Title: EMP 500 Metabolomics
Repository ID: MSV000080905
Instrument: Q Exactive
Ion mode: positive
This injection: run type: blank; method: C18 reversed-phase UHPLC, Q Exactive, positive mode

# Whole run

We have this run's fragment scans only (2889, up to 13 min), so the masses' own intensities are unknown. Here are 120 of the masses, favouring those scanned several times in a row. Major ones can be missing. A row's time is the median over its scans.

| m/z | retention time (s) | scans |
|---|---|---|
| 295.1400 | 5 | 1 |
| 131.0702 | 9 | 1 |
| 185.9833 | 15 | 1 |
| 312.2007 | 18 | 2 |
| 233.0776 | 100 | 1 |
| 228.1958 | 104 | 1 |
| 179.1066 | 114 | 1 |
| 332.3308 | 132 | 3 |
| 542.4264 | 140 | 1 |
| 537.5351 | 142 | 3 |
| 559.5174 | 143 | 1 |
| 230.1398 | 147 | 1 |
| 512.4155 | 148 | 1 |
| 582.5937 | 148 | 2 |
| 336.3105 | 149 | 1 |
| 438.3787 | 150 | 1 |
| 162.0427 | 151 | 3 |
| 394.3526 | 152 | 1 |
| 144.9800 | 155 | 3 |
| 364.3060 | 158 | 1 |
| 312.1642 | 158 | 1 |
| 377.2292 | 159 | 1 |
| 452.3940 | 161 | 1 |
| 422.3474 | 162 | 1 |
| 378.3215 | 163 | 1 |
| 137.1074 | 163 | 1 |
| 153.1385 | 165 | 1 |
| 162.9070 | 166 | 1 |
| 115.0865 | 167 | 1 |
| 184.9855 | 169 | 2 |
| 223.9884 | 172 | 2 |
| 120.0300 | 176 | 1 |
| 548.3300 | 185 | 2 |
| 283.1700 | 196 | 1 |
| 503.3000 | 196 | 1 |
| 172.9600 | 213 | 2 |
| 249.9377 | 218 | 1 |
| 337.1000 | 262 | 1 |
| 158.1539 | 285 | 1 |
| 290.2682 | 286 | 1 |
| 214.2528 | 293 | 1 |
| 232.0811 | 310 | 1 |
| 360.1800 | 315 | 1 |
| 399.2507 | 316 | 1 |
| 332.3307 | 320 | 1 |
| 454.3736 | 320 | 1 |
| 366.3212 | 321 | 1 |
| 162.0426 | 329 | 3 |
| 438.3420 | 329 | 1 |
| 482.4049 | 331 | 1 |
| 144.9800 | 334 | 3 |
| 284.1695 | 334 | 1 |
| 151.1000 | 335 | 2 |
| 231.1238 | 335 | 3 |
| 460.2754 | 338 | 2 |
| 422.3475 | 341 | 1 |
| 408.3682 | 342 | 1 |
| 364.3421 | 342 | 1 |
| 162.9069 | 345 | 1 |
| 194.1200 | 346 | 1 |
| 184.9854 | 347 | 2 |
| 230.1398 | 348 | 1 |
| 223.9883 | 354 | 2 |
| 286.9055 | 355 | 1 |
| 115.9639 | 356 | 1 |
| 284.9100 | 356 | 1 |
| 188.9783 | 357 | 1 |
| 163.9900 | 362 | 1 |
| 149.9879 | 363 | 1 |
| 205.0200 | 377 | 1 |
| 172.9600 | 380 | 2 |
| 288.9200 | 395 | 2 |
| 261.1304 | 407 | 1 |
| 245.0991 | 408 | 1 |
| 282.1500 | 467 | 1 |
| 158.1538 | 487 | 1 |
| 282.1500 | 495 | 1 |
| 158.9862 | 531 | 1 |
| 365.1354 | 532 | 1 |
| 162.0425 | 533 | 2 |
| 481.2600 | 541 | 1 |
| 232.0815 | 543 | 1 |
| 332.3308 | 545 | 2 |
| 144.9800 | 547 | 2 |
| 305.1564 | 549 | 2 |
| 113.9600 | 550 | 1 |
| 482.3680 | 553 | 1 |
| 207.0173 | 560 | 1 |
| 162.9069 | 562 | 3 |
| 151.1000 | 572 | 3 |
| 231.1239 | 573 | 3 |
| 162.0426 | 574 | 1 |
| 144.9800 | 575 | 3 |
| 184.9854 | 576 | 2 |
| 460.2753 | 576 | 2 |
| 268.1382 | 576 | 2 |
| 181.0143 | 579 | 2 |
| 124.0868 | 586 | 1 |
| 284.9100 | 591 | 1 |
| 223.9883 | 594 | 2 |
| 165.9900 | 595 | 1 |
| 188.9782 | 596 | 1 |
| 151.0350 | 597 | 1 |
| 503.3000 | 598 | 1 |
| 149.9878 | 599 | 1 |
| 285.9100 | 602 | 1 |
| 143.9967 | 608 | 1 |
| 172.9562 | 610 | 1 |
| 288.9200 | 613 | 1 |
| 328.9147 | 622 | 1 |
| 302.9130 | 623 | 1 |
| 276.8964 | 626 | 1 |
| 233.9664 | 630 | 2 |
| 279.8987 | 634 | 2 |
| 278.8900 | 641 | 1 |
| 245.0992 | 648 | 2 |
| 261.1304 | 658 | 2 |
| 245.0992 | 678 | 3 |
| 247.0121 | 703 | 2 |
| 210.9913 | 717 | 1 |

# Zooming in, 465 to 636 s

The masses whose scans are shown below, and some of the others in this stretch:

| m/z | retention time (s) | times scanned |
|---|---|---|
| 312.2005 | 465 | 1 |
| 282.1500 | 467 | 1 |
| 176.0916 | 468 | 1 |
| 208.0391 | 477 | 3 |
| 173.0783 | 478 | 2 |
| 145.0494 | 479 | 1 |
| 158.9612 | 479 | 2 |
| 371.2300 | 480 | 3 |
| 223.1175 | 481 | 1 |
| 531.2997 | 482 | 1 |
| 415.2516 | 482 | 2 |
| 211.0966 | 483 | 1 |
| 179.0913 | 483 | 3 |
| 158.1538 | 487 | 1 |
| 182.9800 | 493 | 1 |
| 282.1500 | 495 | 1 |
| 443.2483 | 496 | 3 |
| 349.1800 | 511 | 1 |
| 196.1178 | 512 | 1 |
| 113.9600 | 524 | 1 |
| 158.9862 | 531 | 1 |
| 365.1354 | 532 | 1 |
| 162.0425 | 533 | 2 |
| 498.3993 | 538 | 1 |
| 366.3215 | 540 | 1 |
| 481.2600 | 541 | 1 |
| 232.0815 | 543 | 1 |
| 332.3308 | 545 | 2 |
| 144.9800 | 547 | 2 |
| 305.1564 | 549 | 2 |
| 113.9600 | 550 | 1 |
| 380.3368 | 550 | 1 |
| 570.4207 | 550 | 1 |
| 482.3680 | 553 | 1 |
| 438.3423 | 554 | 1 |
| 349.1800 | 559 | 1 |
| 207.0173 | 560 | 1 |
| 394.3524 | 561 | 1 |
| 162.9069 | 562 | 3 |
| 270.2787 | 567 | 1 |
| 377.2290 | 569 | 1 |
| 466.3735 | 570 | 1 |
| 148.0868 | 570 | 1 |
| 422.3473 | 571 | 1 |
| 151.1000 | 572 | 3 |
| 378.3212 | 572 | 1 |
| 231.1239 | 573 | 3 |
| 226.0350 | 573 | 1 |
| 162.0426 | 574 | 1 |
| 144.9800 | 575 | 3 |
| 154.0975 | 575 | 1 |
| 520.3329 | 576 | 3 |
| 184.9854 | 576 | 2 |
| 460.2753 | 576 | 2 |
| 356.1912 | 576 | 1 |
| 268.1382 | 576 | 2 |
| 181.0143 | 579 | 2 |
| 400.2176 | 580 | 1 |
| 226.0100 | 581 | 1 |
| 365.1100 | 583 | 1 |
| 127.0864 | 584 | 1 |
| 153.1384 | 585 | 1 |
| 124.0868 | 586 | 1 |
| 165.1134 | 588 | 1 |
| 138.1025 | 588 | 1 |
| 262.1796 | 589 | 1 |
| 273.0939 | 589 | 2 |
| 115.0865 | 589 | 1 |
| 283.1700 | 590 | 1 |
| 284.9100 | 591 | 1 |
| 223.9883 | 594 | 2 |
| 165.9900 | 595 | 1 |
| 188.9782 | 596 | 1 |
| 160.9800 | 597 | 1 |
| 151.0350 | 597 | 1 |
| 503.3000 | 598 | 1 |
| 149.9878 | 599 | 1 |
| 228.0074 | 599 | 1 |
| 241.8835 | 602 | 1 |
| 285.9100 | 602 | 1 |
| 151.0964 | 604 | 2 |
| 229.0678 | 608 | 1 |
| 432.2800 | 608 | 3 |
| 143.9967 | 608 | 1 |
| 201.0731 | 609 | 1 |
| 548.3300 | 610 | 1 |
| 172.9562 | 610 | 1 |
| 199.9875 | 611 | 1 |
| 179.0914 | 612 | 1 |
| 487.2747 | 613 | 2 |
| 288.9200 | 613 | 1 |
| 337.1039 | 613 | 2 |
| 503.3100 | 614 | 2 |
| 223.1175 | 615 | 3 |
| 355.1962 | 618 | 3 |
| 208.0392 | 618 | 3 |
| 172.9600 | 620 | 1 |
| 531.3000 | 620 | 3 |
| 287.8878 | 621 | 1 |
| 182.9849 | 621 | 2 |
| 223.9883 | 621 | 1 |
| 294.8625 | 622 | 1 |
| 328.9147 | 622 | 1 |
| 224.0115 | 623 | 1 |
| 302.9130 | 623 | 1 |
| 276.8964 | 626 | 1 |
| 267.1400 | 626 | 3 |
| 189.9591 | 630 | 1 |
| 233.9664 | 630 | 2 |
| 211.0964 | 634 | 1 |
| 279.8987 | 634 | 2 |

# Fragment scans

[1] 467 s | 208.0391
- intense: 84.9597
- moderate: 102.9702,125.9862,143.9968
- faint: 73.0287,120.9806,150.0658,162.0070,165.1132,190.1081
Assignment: Likely calcium adduct ion: CaC7H10N3O2+. Confidence 0.80.

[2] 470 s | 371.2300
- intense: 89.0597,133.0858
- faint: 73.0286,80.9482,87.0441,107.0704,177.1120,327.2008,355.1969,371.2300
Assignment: Small ions: 89.0597 C4H9O2+, 87.0441 C4H7O2+, 73.0286 C3H5O2+. Commonly read as 89.0597 (polyethylene glycol unit), though other structures fit.

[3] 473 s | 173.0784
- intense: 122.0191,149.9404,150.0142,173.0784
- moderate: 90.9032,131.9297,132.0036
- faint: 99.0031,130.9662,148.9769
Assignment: Ion formula probably C6H14NaO4+. A better scan would help confirm this. Some main peaks are unassigned, so the spectrum may be mixed.

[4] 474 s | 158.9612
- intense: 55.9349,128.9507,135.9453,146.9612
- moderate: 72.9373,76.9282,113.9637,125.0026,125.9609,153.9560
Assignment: Reads as inorganic or metal-containing ion. Confidence 0.80.

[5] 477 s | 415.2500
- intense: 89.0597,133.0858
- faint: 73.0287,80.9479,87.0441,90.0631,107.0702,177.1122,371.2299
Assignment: Small ions: 89.0597 C4H9O2+, 87.0441 C4H7O2+, 73.0287 C3H5O2+. Commonly read as 89.0597 (polyethylene glycol unit), though other structures fit. Ranked ion formulas (unconfirmed): C22H39O5S+, score 0.38.

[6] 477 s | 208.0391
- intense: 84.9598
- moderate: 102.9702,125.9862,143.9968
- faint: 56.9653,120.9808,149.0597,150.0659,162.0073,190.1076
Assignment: Likely calcium adduct ion: CaC7H10N3O2+. Confidence 0.80.

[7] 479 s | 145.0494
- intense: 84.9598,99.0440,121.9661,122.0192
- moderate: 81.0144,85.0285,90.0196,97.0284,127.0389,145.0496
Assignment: Ion formula probably C6H9O4+. Some main peaks are unassigned, so the spectrum may be mixed.

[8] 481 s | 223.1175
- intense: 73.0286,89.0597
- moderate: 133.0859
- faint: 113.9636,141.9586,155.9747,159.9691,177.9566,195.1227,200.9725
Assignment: [M+H]+ of C9H18O6, probably 2-[2-[2-(2-hydroxyethoxy)ethoxy]ethoxy]ethyl formate, O=COCCOCCOCCOCCO. Confidence 0.77. Likely class: Carboxylic acids and derivatives.
Chance of each structure for C9H18O6 [M+H]+:
2-[2-[2-(2-hydroxyethoxy)ethoxy]ethoxy]ethyl formate, O=COCCOCCOCCOCCO: 0.77
none of these: 0.23
Peaks:
195.1227 = C8H19O5+ loss of CO
89.0597 = C4H9O2+ (piece *CCOCCO)
73.0286 = C3H5O2+

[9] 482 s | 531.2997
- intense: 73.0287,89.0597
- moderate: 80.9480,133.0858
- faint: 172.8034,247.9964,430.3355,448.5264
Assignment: Ion formula probably C23H47O13+. Confidence 0.70.
Chance of each structure for C23H46O13 [M+H]+:
O=C(O)CCOCCOCCOCCOCCOCCOCCOCCOCCOCCOCCO: 0.11
O=COCCOCCOCCOCCOCCOCCOCCOCCOCCOCCOCCO (in silico): 0.07
COC(=O)COCCOCCOCCOCCOCCOCCOCCOCCOCCOCCO: 0.06
none of these: 0.76
Peaks:
89.0597 = C4H9O2+
73.0287 = C3H5O2+

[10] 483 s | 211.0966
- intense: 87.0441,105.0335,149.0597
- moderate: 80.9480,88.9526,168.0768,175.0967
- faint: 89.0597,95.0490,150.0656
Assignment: Tentatively 2-(2-Hydroxyethoxy)ethyl benzoate, O=C(OCCOCCO)c1ccccc1 or a related isomer (C11H14O4, [M+H]+). Confidence 0.52.
Chance of each structure for C11H14O4 [M+H]+:
2-(2-Hydroxyethoxy)ethyl benzoate, O=C(OCCOCCO)c1ccccc1: 0.40
none of these: 0.60
Peaks:
149.0597 = C9H9O2+ loss of C2H6O2
105.0335 = C7H5O+
95.0490 = C6H7O+
89.0597 = C4H9O2+
87.0441 = C4H7O2+

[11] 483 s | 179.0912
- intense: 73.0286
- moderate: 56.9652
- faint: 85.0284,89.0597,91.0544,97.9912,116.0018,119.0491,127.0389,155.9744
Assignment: Ion formula probably C7H15O5+. Confidence 0.63.
Chance of each structure for C7H14O5 [M+H]+:
2-[2-(2-hydroxyethoxy)ethoxy]ethyl formate, O=COCCOCCOCCO: 0.23
none of these: 0.77
Peaks:
89.0597 = C4H9O2+ loss of C3H6O3
85.0284 = C4H5O2+
73.0286 = C3H5O2+

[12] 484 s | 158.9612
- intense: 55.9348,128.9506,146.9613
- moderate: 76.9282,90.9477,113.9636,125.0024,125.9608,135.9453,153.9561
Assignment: Reads as inorganic or metal-containing ion. Confidence 0.80.

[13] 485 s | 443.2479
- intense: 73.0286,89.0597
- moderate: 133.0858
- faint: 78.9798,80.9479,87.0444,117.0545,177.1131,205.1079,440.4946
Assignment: Ion C19H39O11+, likely [M+H]+ of C19H38O11; structure open. Confidence 0.76.
Chance of each structure for C19H38O11 [M+H]+:
O=COCCOCCOCCOCCOCCOCCOCCOCCOCCO (in silico): 0.17
O=C(O)CCOCCOCCOCCOCCOCCOCCOCCOCCO: 0.05
none of these: 0.78
Peaks:
177.1131 = C8H17O4+
89.0597 = C4H9O2+
87.0444 = C4H7O2+
73.0286 = C3H5O2+

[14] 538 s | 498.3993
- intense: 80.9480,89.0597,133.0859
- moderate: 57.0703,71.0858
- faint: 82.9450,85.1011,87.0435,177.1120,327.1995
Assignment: Ion C25H56NO8+, likely [M+NH4]+ of C25H52O8; structure open. Confidence 0.97.
Peaks:
177.1120 = C8H17O4+
89.0597 = C4H9O2+
87.0435 = C4H7O2+
85.1011 = C6H13+
71.0858 = C5H11+
57.0703 = C4H9+

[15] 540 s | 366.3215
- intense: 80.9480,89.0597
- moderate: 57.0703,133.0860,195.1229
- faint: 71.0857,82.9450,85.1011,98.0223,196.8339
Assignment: Ion C19H44NO5+, likely [M+NH4]+ of C19H40O5; structure open. A better scan would help confirm this. Confidence 0.88.
Chance of each structure for C19H40O5 [M+NH4]+:
2-[2-[2-(2-undecoxyethoxy)ethoxy]ethoxy]ethanol, CCCCCCCCCCCOCCOCCOCCOCCO: 0.40
none of these: 0.60
Peaks:
195.1229 = C8H19O5+
85.1011 = C6H13+
71.0857 = C5H11+
57.0703 = C4H9+

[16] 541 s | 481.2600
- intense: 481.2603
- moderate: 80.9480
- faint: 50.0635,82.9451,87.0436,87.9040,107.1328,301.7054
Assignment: The ion is C20H42NaO11+. Another ion of the same compound would help confirm this.

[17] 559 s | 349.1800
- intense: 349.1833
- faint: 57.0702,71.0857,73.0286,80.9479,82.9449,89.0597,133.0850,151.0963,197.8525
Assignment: Small ions: 89.0597 C4H9O2+, 73.0286 C3H5O2+, 71.0857 C5H11+, 57.0702 C4H9+. Commonly read as 89.0597 (polyethylene glycol unit), though other structures fit.

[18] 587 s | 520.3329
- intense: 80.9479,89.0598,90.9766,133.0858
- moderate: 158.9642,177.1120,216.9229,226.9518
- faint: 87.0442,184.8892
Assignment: [M+NH4]+ of C22H46O12; probably undecaethylene glycol, OCCOCCOCCOCCOCCOCCOCCOCCOCCOCCOCCO or a near isomer. Some main peaks are unassigned, so the spectrum may be mixed.

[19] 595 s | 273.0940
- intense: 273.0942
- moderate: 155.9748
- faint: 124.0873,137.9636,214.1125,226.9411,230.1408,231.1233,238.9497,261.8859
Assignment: Ion formula probably C10H18NaO7+. Another ion of the same compound would help confirm this.

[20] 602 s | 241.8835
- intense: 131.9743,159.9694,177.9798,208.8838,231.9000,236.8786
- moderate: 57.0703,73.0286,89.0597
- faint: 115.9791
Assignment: Reads as inorganic or metal-containing ion. Confidence 0.80.

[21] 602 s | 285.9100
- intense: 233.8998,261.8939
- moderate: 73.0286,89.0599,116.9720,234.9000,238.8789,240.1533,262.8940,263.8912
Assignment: Reads as inorganic or metal-containing ion. Confidence 0.80.

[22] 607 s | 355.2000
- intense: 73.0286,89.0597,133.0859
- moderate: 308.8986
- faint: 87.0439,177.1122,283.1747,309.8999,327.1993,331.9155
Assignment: Small ions: 89.0597 C4H9O2+, 87.0439 C4H7O2+, 73.0286 C3H5O2+. Commonly read as 89.0597 (polyethylene glycol unit), though other structures fit.

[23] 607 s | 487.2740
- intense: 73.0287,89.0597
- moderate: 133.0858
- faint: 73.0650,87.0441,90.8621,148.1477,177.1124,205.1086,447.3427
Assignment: Ion formula probably C21H43O12+. Confidence 0.54.
Chance of each structure for C21H42O12 [M+H]+:
O=COCCOCCOCCOCCOCCOCCOCCOCCOCCOCCO (in silico): 0.14
none of these: 0.86
Peaks:
177.1124 = C8H17O4+
89.0597 = C4H9O2+
73.0287 = C3H5O2+

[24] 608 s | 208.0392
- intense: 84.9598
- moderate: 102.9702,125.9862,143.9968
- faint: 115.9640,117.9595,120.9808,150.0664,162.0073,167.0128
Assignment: Likely calcium adduct ion: CaC7H10N3O2+. Confidence 0.80.

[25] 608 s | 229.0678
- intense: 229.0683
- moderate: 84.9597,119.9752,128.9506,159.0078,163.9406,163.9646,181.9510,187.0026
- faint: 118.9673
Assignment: Reads as inorganic or metal-containing ion. A better scan would help confirm this. Confidence 0.78.

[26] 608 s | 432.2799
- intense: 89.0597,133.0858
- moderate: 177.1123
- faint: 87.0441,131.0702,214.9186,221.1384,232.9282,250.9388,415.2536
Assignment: [M+NH4]+ of C18H38O10, probably Nonaethylene glycol, OCCOCCOCCOCCOCCOCCOCCOCCOCCO. Confidence 0.88. Likely class: Organooxygen compounds.
Chance of each structure for C18H38O10 [M+NH4]+:
Nonaethylene glycol, OCCOCCOCCOCCOCCOCCOCCOCCOCCO: 0.88
none of these: 0.12
Peaks:
415.2536 = C18H39O10+ loss of NH3
177.1123 = C8H17O4+ (piece *CCOCCOCCOCCO)
89.0597 = C4H9O2+ (piece *CCOCCO)
87.0441 = C4H7O2+

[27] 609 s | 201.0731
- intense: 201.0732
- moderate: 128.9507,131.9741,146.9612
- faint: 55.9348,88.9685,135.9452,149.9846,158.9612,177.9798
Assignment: Reads as inorganic or metal-containing ion. Confidence 0.80.

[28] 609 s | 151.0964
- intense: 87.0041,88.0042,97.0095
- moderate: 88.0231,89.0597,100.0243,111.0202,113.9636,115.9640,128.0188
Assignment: The ion is C6H15O4+. Some main peaks are unassigned, so the spectrum may be mixed.

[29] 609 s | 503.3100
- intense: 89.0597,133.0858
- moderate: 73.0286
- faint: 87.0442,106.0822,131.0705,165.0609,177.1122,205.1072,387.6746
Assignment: Small ions: 89.0597 C4H9O2+, 87.0442 C4H7O2+, 73.0286 C3H5O2+. Commonly read as 89.0597 (polyethylene glycol unit), though other structures fit. Ranked ion formulas (unconfirmed): C26H48O7P+, score 0.11.

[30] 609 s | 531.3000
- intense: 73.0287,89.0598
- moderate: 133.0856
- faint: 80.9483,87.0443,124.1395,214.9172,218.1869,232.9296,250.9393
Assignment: Ion formula probably C23H47O13+. Confidence 0.70.
Chance of each structure for C23H46O13 [M+H]+:
O=C(O)CCOCCOCCOCCOCCOCCOCCOCCOCCOCCOCCO: 0.11
O=COCCOCCOCCOCCOCCOCCOCCOCCOCCOCCOCCO (in silico): 0.07
COC(=O)COCCOCCOCCOCCOCCOCCOCCOCCOCCOCCO: 0.06
none of these: 0.76
Peaks:
89.0598 = C4H9O2+
87.0443 = C4H7O2+
73.0287 = C3H5O2+

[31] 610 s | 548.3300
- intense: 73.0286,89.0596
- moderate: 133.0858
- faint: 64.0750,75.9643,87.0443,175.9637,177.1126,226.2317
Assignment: Ion C23H50NO13+, likely [M+NH4]+ of C23H46O13; structure open. Confidence 0.87. Likely class: Carboxylic acids and derivatives.
Chance of each structure for C23H46O13 [M+NH4]+:
O=COCCOCCOCCOCCOCCOCCOCCOCCOCCOCCOCCO (in silico): 0.20
none of these: 0.80
Peaks:
177.1126 = C8H17O4+
89.0596 = C4H9O2+
87.0443 = C4H7O2+
73.0286 = C3H5O2+

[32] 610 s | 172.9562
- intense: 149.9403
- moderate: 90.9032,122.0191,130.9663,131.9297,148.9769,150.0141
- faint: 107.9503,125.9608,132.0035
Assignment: Reads as inorganic or metal-containing ion. Confidence 0.80.

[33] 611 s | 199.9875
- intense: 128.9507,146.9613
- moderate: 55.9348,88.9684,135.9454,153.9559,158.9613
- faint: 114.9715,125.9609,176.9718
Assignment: Reads as inorganic or metal-containing ion. Confidence 0.80.

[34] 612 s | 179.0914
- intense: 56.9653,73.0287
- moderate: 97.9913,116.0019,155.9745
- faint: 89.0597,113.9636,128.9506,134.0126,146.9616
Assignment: Small ions: 89.0597 C4H9O2+, 73.0287 C3H5O2+.

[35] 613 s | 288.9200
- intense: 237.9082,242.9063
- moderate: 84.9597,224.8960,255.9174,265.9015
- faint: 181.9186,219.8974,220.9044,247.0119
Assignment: Reads as inorganic or metal-containing ion. Confidence 0.80.

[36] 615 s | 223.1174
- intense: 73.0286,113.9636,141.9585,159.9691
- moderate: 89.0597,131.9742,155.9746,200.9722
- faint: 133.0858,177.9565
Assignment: The ion is C9H19O6+. Some main peaks are unassigned, so the spectrum may be mixed.

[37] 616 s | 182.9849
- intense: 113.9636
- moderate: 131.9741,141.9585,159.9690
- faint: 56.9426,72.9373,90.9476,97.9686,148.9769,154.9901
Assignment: Reads as inorganic or metal-containing ion. Confidence 0.80.

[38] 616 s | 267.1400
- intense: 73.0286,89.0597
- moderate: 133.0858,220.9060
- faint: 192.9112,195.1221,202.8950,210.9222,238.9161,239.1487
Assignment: Small ions: 89.0597 C4H9O2+, 73.0286 C3H5O2+. Commonly read as 89.0597 (polyethylene glycol unit), though other structures fit.

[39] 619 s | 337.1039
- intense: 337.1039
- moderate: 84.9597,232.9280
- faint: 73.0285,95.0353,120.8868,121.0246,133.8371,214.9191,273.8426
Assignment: Small ions: 73.0285 C3H5O2+.

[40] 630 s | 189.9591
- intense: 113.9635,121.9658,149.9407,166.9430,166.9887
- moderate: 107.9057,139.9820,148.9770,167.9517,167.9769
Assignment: Reads as inorganic or metal-containing ion. Confidence 0.80.

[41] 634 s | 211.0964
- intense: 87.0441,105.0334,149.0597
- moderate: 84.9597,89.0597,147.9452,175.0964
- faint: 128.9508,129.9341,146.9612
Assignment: Tentatively 2-(2-Hydroxyethoxy)ethyl benzoate, O=C(OCCOCCO)c1ccccc1 or a related isomer (C11H14O4, [M+H]+). Confidence 0.52.
Chance of each structure for C11H14O4 [M+H]+:
2-(2-Hydroxyethoxy)ethyl benzoate, O=C(OCCOCCO)c1ccccc1: 0.40
none of these: 0.60
Peaks:
149.0597 = C9H9O2+ loss of C2H6O2
105.0334 = C7H5O+
89.0597 = C4H9O2+
87.0441 = C4H7O2+

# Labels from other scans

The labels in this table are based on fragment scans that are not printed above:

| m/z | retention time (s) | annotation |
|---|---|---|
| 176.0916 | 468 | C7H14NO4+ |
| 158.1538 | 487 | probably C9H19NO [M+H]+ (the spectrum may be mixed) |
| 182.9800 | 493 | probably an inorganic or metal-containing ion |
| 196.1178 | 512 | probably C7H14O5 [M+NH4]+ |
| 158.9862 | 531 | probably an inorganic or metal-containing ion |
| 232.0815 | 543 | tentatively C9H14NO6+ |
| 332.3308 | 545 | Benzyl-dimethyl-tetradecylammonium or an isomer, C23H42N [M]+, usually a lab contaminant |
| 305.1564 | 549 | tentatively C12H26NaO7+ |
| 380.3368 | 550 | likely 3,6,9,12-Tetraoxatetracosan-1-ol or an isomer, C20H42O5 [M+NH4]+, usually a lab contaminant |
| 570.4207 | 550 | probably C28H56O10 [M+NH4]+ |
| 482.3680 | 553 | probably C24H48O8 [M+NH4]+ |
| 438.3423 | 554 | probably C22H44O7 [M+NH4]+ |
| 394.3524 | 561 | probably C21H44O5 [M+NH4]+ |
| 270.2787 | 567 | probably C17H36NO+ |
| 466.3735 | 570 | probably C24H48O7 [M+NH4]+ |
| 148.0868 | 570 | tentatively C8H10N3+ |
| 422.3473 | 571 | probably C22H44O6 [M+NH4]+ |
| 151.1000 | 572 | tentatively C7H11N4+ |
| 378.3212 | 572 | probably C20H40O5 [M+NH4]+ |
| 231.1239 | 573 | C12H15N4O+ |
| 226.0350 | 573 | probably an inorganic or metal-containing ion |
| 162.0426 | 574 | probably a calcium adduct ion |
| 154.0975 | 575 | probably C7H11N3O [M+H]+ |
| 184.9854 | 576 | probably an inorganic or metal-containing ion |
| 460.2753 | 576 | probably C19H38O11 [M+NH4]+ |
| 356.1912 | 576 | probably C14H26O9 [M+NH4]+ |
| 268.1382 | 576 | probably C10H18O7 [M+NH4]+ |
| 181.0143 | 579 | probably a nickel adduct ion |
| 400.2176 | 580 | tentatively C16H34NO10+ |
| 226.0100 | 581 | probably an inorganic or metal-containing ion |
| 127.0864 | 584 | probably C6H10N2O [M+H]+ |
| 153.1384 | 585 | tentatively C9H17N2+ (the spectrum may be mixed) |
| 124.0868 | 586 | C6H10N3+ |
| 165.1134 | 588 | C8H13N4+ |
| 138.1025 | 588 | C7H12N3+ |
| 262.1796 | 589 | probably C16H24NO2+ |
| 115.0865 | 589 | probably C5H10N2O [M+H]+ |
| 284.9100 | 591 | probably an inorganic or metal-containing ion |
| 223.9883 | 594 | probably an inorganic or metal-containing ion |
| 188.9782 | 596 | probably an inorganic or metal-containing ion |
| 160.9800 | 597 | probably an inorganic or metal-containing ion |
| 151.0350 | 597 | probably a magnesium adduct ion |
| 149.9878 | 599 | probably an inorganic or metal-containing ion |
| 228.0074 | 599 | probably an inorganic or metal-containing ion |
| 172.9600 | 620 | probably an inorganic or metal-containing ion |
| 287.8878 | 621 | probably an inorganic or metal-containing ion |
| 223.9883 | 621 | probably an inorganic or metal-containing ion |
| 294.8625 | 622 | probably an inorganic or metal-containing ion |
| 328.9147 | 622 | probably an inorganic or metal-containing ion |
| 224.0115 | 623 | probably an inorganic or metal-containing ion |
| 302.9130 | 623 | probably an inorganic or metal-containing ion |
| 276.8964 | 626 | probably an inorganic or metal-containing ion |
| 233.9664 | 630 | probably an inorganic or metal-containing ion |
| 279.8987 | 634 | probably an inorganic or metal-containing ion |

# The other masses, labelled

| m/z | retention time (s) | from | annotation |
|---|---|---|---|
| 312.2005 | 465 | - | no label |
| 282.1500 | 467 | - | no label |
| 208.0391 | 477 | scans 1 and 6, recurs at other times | probably a calcium adduct ion (perhaps background, or a peak's tail) |
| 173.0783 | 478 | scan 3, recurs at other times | tentatively C6H14NaO4+ (the spectrum may be mixed) (perhaps background, or a peak's tail) |
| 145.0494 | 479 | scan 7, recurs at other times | tentatively C6H9O4+ (the spectrum may be mixed) (perhaps background, or a peak's tail) |
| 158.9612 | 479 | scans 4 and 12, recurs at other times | probably an inorganic or metal-containing ion (perhaps background, or a peak's tail) |
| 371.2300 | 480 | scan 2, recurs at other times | no label (perhaps background, or a peak's tail) |
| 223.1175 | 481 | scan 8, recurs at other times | likely 2-[2-[2-(2-hydroxyethoxy)ethoxy]ethoxy]ethyl formate, C9H18O6 [M+H]+, usually a lab contaminant (perhaps background, or a peak's tail) |
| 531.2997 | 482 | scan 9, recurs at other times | tentatively C23H47O13+ (perhaps background, or a peak's tail) |
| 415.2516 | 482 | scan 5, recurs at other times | no label (perhaps background, or a peak's tail) |
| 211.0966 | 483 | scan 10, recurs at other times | tentatively 2-(2-Hydroxyethoxy)ethyl benzoate or an isomer, C11H14O4 [M+H]+, usually a lab contaminant (perhaps background, or a peak's tail) |
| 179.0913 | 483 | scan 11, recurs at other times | tentatively C7H15O5+ (perhaps background, or a peak's tail) |
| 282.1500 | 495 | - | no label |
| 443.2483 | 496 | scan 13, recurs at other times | probably C19H38O11 [M+H]+ (perhaps background, or a peak's tail) |
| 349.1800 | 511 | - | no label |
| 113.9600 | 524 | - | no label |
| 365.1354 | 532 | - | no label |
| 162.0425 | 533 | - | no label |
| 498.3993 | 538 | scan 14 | probably C25H52O8 [M+NH4]+ |
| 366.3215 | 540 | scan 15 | probably C19H40O5 [M+NH4]+ |
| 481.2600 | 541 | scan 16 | probably C20H42NaO11+ |
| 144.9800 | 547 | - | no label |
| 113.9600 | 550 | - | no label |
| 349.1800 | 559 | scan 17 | no label |
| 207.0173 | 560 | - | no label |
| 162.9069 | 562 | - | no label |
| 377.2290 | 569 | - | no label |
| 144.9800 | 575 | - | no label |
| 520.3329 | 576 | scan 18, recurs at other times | likely undecaethylene glycol or an isomer, C22H46O12 [M+NH4]+ (the spectrum may be mixed), usually a lab contaminant (perhaps background, or a peak's tail) |
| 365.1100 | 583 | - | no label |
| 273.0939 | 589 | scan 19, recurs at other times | tentatively C10H18NaO7+ (perhaps background, or a peak's tail) |
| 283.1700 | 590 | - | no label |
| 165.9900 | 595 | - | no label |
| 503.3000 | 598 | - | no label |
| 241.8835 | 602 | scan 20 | probably an inorganic or metal-containing ion |
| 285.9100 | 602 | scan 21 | probably an inorganic or metal-containing ion |
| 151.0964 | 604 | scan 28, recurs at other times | probably C6H15O4+ (the spectrum may be mixed) (perhaps background, or a peak's tail) |
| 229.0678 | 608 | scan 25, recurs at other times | probably an inorganic or metal-containing ion (perhaps background, or a peak's tail) |
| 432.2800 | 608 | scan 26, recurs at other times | likely Nonaethylene glycol, C18H38O10 [M+NH4]+, usually a lab contaminant (perhaps background, or a peak's tail) |
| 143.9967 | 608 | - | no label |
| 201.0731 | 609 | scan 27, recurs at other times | probably an inorganic or metal-containing ion (perhaps background, or a peak's tail) |
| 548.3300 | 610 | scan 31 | probably C23H46O13 [M+NH4]+ |
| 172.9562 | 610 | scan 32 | probably an inorganic or metal-containing ion |
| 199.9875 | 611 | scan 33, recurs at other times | probably an inorganic or metal-containing ion (perhaps background, or a peak's tail) |
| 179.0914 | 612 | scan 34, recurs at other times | no label (perhaps background, or a peak's tail) |
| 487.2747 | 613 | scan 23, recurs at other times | tentatively C21H43O12+ (perhaps background, or a peak's tail) |
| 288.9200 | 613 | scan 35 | probably an inorganic or metal-containing ion |
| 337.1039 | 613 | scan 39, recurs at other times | no label (perhaps background, or a peak's tail) |
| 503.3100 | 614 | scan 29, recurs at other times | no label (perhaps background, or a peak's tail) |
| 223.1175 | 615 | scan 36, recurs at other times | probably C9H19O6+ (the spectrum may be mixed) (perhaps background, or a peak's tail) |
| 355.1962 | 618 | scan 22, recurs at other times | no label (perhaps background, or a peak's tail) |
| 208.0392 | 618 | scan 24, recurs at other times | probably a calcium adduct ion (perhaps background, or a peak's tail) |
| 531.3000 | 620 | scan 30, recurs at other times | tentatively C23H47O13+ (perhaps background, or a peak's tail) |
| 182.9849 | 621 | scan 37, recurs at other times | probably an inorganic or metal-containing ion (perhaps background, or a peak's tail) |
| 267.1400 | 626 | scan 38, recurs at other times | no label (perhaps background, or a peak's tail) |
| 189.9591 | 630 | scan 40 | probably an inorganic or metal-containing ion |
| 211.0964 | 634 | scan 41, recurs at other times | tentatively 2-(2-Hydroxyethoxy)ethyl benzoate or an isomer, C11H14O4 [M+H]+, usually a lab contaminant (perhaps background, or a peak's tail) |